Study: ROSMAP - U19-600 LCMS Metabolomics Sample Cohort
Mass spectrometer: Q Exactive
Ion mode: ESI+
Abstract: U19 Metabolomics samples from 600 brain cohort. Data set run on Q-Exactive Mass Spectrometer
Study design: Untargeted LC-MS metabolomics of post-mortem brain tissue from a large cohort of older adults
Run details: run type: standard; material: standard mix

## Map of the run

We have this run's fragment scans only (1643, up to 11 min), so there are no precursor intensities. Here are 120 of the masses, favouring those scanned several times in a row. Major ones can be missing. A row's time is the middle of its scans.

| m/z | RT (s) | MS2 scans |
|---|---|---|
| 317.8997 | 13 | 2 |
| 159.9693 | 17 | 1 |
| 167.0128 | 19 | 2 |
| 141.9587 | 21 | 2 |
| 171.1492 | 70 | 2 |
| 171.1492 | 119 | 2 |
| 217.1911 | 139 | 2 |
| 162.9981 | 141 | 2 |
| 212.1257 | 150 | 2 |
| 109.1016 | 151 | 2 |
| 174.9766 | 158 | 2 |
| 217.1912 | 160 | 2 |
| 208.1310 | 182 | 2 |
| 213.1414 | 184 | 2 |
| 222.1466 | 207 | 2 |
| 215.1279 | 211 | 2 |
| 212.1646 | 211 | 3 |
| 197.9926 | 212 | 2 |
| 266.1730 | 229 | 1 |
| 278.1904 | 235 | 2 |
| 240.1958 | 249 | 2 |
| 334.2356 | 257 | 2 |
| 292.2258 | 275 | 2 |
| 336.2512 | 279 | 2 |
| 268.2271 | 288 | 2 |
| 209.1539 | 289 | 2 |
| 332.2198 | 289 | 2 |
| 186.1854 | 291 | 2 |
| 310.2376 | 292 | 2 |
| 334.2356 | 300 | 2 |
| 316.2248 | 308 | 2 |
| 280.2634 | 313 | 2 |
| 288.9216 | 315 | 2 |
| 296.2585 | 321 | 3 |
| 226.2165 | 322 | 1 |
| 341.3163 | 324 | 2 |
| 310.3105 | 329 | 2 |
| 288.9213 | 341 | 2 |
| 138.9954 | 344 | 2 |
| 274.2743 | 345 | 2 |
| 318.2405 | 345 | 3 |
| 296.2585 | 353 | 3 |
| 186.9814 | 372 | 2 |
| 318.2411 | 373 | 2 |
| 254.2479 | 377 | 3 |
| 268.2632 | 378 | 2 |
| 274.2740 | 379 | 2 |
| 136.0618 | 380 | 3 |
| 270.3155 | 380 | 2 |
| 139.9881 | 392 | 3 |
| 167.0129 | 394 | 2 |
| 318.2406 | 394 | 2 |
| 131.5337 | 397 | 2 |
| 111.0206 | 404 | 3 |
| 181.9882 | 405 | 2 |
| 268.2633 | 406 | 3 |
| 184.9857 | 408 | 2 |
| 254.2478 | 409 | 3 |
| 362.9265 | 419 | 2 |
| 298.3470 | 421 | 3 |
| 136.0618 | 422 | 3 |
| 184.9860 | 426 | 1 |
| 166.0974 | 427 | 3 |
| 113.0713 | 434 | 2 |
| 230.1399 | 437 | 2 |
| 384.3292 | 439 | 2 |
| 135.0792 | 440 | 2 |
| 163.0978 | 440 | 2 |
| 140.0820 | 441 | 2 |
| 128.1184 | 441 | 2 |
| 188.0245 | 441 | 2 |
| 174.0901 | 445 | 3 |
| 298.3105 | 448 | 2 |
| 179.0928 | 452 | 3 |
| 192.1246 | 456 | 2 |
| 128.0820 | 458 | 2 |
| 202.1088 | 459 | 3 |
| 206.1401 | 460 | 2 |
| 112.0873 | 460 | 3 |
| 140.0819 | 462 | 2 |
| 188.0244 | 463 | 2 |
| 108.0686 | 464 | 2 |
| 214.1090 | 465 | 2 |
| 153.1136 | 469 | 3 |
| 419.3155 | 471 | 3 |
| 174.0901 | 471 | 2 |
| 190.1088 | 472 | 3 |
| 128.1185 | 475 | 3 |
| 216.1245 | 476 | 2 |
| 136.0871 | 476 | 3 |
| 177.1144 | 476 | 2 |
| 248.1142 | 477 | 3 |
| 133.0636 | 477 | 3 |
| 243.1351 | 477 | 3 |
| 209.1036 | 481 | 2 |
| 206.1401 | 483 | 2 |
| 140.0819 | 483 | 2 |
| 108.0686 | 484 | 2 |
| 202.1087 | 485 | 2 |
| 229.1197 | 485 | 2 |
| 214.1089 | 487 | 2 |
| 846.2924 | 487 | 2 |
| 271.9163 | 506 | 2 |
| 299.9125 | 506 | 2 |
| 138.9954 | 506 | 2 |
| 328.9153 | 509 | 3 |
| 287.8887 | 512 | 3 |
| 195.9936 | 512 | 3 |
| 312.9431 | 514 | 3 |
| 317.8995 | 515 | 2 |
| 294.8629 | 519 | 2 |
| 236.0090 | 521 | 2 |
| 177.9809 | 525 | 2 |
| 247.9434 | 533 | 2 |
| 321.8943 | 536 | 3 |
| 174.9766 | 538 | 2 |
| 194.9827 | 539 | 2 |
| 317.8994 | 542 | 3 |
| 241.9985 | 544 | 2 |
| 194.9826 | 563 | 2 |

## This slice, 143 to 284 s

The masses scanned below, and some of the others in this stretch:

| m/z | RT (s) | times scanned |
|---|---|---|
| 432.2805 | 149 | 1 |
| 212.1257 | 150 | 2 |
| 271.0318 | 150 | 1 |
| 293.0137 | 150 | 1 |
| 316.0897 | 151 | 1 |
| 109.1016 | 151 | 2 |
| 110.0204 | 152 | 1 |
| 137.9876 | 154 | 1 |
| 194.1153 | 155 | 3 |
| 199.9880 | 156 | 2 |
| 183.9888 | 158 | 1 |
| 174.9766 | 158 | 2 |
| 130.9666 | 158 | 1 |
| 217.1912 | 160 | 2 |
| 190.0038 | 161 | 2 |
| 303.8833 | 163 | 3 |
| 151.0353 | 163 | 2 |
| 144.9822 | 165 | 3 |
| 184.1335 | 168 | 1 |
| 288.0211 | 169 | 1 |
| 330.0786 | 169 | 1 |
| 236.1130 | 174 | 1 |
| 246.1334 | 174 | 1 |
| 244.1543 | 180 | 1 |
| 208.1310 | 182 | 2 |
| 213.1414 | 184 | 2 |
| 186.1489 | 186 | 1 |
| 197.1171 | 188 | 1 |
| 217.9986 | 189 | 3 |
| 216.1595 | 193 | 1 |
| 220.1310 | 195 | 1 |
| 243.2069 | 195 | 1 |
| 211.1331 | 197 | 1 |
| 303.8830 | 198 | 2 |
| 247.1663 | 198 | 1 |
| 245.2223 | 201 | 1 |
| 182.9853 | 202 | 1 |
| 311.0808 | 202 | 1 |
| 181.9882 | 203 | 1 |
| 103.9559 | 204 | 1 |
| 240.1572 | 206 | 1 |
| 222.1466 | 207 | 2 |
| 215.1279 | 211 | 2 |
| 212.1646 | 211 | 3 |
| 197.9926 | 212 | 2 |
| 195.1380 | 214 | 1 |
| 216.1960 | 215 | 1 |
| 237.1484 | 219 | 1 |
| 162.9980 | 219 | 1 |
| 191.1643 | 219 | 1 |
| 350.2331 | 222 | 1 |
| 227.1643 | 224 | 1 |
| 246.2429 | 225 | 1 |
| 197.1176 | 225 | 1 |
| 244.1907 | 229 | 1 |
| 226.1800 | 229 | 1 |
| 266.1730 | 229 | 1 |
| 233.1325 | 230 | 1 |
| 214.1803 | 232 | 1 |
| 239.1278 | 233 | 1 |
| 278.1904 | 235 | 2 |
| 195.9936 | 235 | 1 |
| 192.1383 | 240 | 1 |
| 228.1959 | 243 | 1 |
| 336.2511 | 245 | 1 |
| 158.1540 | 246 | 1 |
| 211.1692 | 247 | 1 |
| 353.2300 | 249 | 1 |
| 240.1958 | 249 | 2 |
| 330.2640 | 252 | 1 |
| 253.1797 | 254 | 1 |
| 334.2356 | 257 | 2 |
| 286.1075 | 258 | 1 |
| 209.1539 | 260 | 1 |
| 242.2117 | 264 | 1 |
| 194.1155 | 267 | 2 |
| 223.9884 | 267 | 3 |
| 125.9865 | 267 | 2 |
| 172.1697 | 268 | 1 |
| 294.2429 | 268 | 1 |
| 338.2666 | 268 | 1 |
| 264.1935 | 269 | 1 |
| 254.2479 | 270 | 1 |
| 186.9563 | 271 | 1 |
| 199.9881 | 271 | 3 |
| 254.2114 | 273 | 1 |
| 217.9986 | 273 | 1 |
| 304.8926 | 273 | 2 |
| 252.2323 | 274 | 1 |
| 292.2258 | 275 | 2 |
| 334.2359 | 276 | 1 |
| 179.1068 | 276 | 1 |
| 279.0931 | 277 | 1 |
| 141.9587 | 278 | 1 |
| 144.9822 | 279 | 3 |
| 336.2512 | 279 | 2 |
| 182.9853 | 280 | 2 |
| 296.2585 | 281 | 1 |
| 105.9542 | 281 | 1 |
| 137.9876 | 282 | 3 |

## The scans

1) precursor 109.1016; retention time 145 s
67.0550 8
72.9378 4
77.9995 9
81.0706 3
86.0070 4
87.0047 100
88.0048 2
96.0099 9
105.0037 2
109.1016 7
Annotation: Composition C8H13+; not identified further. This scan alone may not settle the call. Some main peaks are unassigned, so the spectrum may be mixed.

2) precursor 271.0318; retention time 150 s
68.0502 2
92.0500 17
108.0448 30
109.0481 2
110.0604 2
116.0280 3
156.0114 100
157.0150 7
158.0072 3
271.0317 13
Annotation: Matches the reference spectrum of sulfamethizole. Formula C9H10N4O2S2, ion [M+H]+, structure Cc1nnc(NS(=O)(=O)c2ccc(N)cc2)s1. Class: Benzenoids > Benzene and substituted derivatives.

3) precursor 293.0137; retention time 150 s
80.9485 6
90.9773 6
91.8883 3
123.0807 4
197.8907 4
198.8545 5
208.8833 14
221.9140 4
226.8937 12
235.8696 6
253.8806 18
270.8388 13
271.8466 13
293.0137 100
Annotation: Appears at about the same time as scan 2, and together they fit one molecule, C9H10N4O2S2, as [M+H]+ there and [M+Na]+ here. That would make the ion C9H10N4NaO2S2+.

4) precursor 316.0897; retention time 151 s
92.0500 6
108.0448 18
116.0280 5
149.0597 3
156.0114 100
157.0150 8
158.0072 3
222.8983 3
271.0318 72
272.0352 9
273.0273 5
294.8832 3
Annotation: Precursor loses C2H7N to 271.0318.

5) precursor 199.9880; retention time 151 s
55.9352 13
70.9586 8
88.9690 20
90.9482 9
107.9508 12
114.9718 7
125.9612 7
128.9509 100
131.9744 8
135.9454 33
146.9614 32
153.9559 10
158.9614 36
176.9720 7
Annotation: Reads as inorganic or metal-containing ion.

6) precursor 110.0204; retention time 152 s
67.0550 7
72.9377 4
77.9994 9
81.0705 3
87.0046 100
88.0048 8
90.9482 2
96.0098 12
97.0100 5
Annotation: Reads as inorganic or metal-containing ion. This scan alone may not settle the call.

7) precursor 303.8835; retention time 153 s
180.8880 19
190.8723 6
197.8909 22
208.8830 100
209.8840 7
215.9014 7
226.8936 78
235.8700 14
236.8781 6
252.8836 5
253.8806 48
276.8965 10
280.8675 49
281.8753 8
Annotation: Reads as inorganic or metal-containing ion.

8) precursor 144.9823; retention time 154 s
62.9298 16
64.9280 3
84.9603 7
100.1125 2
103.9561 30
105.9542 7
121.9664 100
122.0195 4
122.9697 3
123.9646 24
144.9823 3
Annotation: Reads as inorganic or metal-containing ion.

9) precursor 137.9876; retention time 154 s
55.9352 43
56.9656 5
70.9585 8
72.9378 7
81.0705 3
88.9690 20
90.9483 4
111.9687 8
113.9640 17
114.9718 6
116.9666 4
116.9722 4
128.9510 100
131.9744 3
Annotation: Reads as inorganic or metal-containing ion.

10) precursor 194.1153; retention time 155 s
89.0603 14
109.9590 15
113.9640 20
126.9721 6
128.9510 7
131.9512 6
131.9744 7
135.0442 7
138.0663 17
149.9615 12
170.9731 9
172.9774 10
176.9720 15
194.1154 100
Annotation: Reads as inorganic or metal-containing ion. This scan alone may not settle the call.

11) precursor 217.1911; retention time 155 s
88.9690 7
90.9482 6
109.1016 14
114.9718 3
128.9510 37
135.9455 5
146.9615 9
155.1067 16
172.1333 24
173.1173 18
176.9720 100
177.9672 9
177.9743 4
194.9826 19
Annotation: Precursor loses C2H7N to 172.1333. Composition C11H25N2O2+; not identified further. This ion alone may not settle the call. Some main peaks are unassigned, so the spectrum may be mixed.

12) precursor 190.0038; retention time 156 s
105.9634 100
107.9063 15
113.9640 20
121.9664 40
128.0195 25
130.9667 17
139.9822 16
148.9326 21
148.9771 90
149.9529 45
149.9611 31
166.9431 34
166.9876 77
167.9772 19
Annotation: Reads as inorganic or metal-containing ion.

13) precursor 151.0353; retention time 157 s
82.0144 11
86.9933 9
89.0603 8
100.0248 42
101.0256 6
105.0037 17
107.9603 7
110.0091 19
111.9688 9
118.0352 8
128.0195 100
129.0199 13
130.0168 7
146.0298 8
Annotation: Reads as magnesium adduct ion (MgC5H7N2O2+).

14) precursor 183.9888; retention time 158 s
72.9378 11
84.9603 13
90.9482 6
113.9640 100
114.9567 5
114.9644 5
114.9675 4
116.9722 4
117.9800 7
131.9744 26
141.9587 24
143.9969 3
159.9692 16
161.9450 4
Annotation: Reads as inorganic or metal-containing ion.

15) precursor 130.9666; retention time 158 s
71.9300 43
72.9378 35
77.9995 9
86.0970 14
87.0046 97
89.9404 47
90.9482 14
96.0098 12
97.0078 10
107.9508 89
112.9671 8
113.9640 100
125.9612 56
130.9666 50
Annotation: Reads as iron adduct ion (FeC2H5NO2+).

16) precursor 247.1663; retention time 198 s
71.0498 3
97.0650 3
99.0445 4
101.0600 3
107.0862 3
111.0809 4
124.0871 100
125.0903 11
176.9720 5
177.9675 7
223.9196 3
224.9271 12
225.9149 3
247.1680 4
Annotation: Best ion formula, uncertain: C12H19N6+. This scan alone may not settle the call.

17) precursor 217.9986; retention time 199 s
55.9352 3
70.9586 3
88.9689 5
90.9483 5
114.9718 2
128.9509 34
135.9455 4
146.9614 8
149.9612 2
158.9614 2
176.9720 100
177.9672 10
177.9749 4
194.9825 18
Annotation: Reads as inorganic or metal-containing ion.

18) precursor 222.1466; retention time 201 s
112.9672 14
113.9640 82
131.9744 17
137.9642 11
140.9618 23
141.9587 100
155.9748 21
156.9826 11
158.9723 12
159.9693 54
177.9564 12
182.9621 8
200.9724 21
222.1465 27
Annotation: Reads as inorganic or metal-containing ion.

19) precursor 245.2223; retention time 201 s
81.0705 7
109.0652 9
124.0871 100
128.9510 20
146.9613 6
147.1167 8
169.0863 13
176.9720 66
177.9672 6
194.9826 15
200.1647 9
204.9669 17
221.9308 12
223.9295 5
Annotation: Unassigned.

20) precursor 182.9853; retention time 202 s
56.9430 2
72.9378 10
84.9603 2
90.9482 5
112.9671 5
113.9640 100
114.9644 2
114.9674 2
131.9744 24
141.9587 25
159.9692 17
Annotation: Reads as inorganic or metal-containing ion.

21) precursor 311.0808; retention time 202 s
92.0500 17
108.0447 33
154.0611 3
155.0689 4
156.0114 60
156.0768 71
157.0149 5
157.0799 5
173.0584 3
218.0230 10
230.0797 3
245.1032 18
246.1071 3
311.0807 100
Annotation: Likely Sulfadimethoxine, COc1cc(NS(=O)(=O)c2ccc(N)cc2)nc(OC)n1 (C12H14N4O4S, [M+H]+). Class: Benzene and substituted derivatives.
Ranked candidates for C12H14N4O4S [M+H]+:
Sulfadimethoxine, COc1cc(NS(=O)(=O)c2ccc(N)cc2)nc(OC)n1: 0.79
sulphamoprine, COc1cc(OC)nc(NS(=O)(=O)c2ccc(N)cc2)n1: 0.09
Sulfadoxine, COc1ncnc(NS(=O)(=O)c2ccc(N)cc2)c1OC: 0.05
something else: 0.07

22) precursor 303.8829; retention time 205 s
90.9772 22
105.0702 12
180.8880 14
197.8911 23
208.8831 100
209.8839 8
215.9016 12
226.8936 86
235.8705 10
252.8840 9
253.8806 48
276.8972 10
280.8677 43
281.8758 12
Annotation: Reads as inorganic or metal-containing ion.

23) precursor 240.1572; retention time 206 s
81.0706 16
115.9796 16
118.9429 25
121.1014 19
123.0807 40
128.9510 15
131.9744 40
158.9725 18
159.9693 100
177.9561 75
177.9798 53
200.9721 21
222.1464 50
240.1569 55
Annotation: Precursor loses H2O to 222.1464.

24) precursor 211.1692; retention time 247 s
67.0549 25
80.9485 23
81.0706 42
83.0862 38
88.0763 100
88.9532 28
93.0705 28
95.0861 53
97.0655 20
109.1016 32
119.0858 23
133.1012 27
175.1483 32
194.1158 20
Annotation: Precursor loses 2 H2O to 175.1483. C13H23O2+; most likely C13H22O2 as [M+H]+. No structure assigned.

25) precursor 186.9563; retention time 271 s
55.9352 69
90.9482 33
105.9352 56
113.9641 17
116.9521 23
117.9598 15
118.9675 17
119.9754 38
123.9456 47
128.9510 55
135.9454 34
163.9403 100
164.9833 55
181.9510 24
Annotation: Reads as inorganic or metal-containing ion.

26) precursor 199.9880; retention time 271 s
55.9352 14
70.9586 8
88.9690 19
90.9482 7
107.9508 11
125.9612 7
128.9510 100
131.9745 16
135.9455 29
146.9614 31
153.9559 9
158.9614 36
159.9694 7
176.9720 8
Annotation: Reads as inorganic or metal-containing ion.

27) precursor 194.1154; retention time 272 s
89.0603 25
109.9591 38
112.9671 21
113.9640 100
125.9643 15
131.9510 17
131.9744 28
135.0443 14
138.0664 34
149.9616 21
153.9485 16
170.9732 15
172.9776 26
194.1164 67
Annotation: Reads as inorganic or metal-containing ion. This scan alone may not settle the call.

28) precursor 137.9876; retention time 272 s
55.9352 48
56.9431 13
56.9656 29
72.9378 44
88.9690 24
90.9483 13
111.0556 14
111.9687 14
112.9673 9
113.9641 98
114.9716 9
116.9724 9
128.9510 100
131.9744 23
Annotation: Reads as inorganic or metal-containing ion.

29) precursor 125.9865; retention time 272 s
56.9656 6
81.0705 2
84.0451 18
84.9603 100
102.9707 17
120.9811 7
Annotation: Reads as calcium adduct ion (CaC3H4NO2+).

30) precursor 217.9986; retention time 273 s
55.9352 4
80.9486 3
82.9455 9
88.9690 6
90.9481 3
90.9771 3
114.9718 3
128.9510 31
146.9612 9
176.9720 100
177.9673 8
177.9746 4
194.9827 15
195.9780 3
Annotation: Reads as inorganic or metal-containing ion.

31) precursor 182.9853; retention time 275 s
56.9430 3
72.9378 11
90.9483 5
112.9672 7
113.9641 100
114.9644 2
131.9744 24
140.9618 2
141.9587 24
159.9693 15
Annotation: Reads as inorganic or metal-containing ion.

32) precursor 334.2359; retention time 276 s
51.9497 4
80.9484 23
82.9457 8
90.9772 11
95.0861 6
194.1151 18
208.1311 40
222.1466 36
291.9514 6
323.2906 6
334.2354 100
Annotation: Best ion formula, uncertain: C18H33NNaO3+. This scan alone may not settle the call.

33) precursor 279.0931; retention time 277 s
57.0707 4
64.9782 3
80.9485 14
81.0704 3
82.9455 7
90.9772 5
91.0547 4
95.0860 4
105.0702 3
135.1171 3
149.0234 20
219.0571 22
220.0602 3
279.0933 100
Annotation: Composition C18H16OP+; not identified further.

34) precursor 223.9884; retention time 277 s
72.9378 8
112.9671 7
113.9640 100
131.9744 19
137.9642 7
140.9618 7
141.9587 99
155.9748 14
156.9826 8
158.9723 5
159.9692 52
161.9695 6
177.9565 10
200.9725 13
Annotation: Reads as inorganic or metal-containing ion.

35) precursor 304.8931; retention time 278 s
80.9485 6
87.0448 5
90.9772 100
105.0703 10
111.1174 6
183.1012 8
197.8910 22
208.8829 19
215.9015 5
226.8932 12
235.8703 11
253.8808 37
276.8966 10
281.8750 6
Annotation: Reads as inorganic or metal-containing ion.

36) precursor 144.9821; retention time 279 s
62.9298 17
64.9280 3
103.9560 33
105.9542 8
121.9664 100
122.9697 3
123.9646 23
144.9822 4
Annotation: Reads as inorganic or metal-containing ion.

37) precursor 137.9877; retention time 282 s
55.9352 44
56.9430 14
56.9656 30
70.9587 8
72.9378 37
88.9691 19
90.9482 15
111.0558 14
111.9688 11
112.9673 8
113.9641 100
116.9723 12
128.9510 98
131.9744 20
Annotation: Reads as inorganic or metal-containing ion.

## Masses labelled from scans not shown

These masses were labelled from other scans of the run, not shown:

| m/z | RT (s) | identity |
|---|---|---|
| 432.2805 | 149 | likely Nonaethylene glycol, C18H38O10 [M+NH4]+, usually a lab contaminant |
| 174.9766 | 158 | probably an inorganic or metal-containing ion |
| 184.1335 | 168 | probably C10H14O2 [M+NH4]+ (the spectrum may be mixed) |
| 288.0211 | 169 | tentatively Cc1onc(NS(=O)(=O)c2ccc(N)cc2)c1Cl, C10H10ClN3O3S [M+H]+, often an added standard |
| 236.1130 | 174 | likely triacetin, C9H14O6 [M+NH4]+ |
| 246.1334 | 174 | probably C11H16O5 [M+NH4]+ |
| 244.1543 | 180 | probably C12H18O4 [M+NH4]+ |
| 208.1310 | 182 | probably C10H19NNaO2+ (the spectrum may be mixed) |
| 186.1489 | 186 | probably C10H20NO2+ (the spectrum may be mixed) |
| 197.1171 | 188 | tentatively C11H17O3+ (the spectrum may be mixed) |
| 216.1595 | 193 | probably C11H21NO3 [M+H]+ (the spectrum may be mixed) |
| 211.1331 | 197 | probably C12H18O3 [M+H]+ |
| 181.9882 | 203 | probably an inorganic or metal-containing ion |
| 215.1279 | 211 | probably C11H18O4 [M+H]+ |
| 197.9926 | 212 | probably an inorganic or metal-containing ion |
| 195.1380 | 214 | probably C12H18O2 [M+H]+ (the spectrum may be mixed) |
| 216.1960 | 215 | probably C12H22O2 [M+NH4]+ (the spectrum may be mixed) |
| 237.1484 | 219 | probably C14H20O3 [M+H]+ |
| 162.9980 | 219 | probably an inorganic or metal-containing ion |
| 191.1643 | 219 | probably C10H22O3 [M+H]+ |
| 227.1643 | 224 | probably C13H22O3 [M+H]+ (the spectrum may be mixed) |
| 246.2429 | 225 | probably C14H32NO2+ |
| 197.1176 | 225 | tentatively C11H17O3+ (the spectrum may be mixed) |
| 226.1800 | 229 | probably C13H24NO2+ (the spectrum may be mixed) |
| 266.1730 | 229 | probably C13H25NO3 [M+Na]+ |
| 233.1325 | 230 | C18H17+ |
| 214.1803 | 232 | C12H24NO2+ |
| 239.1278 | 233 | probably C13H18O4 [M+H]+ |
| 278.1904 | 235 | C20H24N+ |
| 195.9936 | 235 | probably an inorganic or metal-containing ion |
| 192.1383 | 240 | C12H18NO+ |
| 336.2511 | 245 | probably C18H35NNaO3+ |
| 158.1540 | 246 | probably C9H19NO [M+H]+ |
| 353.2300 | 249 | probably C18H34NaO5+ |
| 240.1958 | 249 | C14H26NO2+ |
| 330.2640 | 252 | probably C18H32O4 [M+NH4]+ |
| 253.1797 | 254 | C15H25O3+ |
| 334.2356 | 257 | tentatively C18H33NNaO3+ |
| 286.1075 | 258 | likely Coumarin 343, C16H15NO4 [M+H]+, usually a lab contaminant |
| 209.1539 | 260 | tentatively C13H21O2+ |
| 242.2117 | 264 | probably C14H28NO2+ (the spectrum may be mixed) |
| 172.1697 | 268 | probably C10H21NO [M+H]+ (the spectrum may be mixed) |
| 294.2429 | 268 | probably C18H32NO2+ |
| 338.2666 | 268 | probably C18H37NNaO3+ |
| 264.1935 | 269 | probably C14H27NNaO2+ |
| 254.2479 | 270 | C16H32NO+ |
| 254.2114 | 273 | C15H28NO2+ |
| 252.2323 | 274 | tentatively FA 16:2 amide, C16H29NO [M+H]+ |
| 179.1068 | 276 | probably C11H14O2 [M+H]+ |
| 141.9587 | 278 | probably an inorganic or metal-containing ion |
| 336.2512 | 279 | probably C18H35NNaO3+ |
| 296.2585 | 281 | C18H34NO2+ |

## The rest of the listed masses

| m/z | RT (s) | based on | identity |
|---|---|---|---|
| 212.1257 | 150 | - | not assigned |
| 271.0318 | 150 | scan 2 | putatively sulfamethizole, C9H10N4O2S2 [M+H]+, often an added standard |
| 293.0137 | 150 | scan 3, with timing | probably [M+Na]+ of the molecule that gives 271.0318 (putatively sulfamethizole), often an added standard |
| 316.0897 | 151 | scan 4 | not assigned |
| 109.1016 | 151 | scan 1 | probably C8H13+ (the spectrum may be mixed) |
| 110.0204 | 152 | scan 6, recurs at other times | probably an inorganic or metal-containing ion (perhaps background, or a peak's tail) |
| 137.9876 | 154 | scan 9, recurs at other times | probably an inorganic or metal-containing ion (perhaps background, or a peak's tail) |
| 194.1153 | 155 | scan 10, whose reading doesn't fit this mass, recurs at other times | not assigned (perhaps background, or a peak's tail) |
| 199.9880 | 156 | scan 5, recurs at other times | probably an inorganic or metal-containing ion (perhaps background, or a peak's tail) |
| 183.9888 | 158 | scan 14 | probably an inorganic or metal-containing ion |
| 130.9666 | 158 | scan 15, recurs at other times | probably an iron adduct ion (perhaps background, or a peak's tail) |
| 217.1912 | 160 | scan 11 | probably C11H25N2O2+ (the spectrum may be mixed) |
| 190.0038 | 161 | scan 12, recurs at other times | probably an inorganic or metal-containing ion (perhaps background, or a peak's tail) |
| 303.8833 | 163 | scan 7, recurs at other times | probably an inorganic or metal-containing ion (perhaps background, or a peak's tail) |
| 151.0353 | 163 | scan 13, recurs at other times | probably a magnesium adduct ion (perhaps background, or a peak's tail) |
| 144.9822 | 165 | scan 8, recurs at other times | probably an inorganic or metal-containing ion (perhaps background, or a peak's tail) |
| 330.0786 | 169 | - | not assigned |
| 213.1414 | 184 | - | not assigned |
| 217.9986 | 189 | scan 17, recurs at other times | probably an inorganic or metal-containing ion (perhaps background, or a peak's tail) |
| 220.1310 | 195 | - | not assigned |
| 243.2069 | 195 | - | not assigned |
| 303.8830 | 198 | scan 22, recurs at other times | probably an inorganic or metal-containing ion (perhaps background, or a peak's tail) |
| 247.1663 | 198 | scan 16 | tentatively C12H19N6+ |
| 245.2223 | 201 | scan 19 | not assigned |
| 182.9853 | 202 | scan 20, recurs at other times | probably an inorganic or metal-containing ion (perhaps background, or a peak's tail) |
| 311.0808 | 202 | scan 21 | likely Sulfadimethoxine, C12H14N4O4S [M+H]+, often an added standard |
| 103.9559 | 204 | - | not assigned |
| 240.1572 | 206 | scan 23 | not assigned |
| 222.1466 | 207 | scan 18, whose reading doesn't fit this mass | not assigned |
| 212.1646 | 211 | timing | probably [M+NH4]+ of the molecule that gives 195.1380 (C12H18O2) |
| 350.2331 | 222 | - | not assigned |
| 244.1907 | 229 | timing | probably [M+NH4]+ of the molecule that gives 227.1643 (C13H22O3) |
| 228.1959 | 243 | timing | probably [M+NH4]+ of the molecule that gives 211.1692 (C13H22O2) |
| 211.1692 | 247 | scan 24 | probably C13H22O2 [M+H]+ |
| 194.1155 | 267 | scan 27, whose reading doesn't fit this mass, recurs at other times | not assigned (perhaps background, or a peak's tail) |
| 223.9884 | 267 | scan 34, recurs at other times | probably an inorganic or metal-containing ion (perhaps background, or a peak's tail) |
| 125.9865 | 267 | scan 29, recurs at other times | probably a calcium adduct ion (perhaps background, or a peak's tail) |
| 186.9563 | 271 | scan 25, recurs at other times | probably an inorganic or metal-containing ion (perhaps background, or a peak's tail) |
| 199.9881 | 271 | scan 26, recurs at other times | probably an inorganic or metal-containing ion (perhaps background, or a peak's tail) |
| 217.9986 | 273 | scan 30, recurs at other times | probably an inorganic or metal-containing ion (perhaps background, or a peak's tail) |
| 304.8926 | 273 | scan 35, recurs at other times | probably an inorganic or metal-containing ion (perhaps background, or a peak's tail) |
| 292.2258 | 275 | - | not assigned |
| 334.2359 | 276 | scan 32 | tentatively C18H33NNaO3+ |
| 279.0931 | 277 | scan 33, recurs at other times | probably C18H16OP+ (perhaps background, or a peak's tail) |
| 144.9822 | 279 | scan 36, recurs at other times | probably an inorganic or metal-containing ion (perhaps background, or a peak's tail) |
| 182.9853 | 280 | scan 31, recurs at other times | probably an inorganic or metal-containing ion (perhaps background, or a peak's tail) |
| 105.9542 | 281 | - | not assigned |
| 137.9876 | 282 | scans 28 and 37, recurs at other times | probably an inorganic or metal-containing ion (perhaps background, or a peak's tail) |

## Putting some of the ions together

- At 150 s, 2 masses probably come from one molecule, putatively sulfamethizole (C9H10N4O2S2), often an added standard: 271.0318 [M+H]+ and 293.0137 [M+Na]+.
- At 214 s, 2 masses probably come from one molecule, C12H18O2: 195.1380 [M+H]+ and 212.1646 [M+NH4]+.
- At 224 s, 2 masses probably come from one molecule, C13H22O3: 227.1643 [M+H]+ and 244.1907 [M+NH4]+.
- At 247 s, 2 masses probably come from one molecule, C13H22O2: 211.1692 [M+H]+ and 228.1959 [M+NH4]+.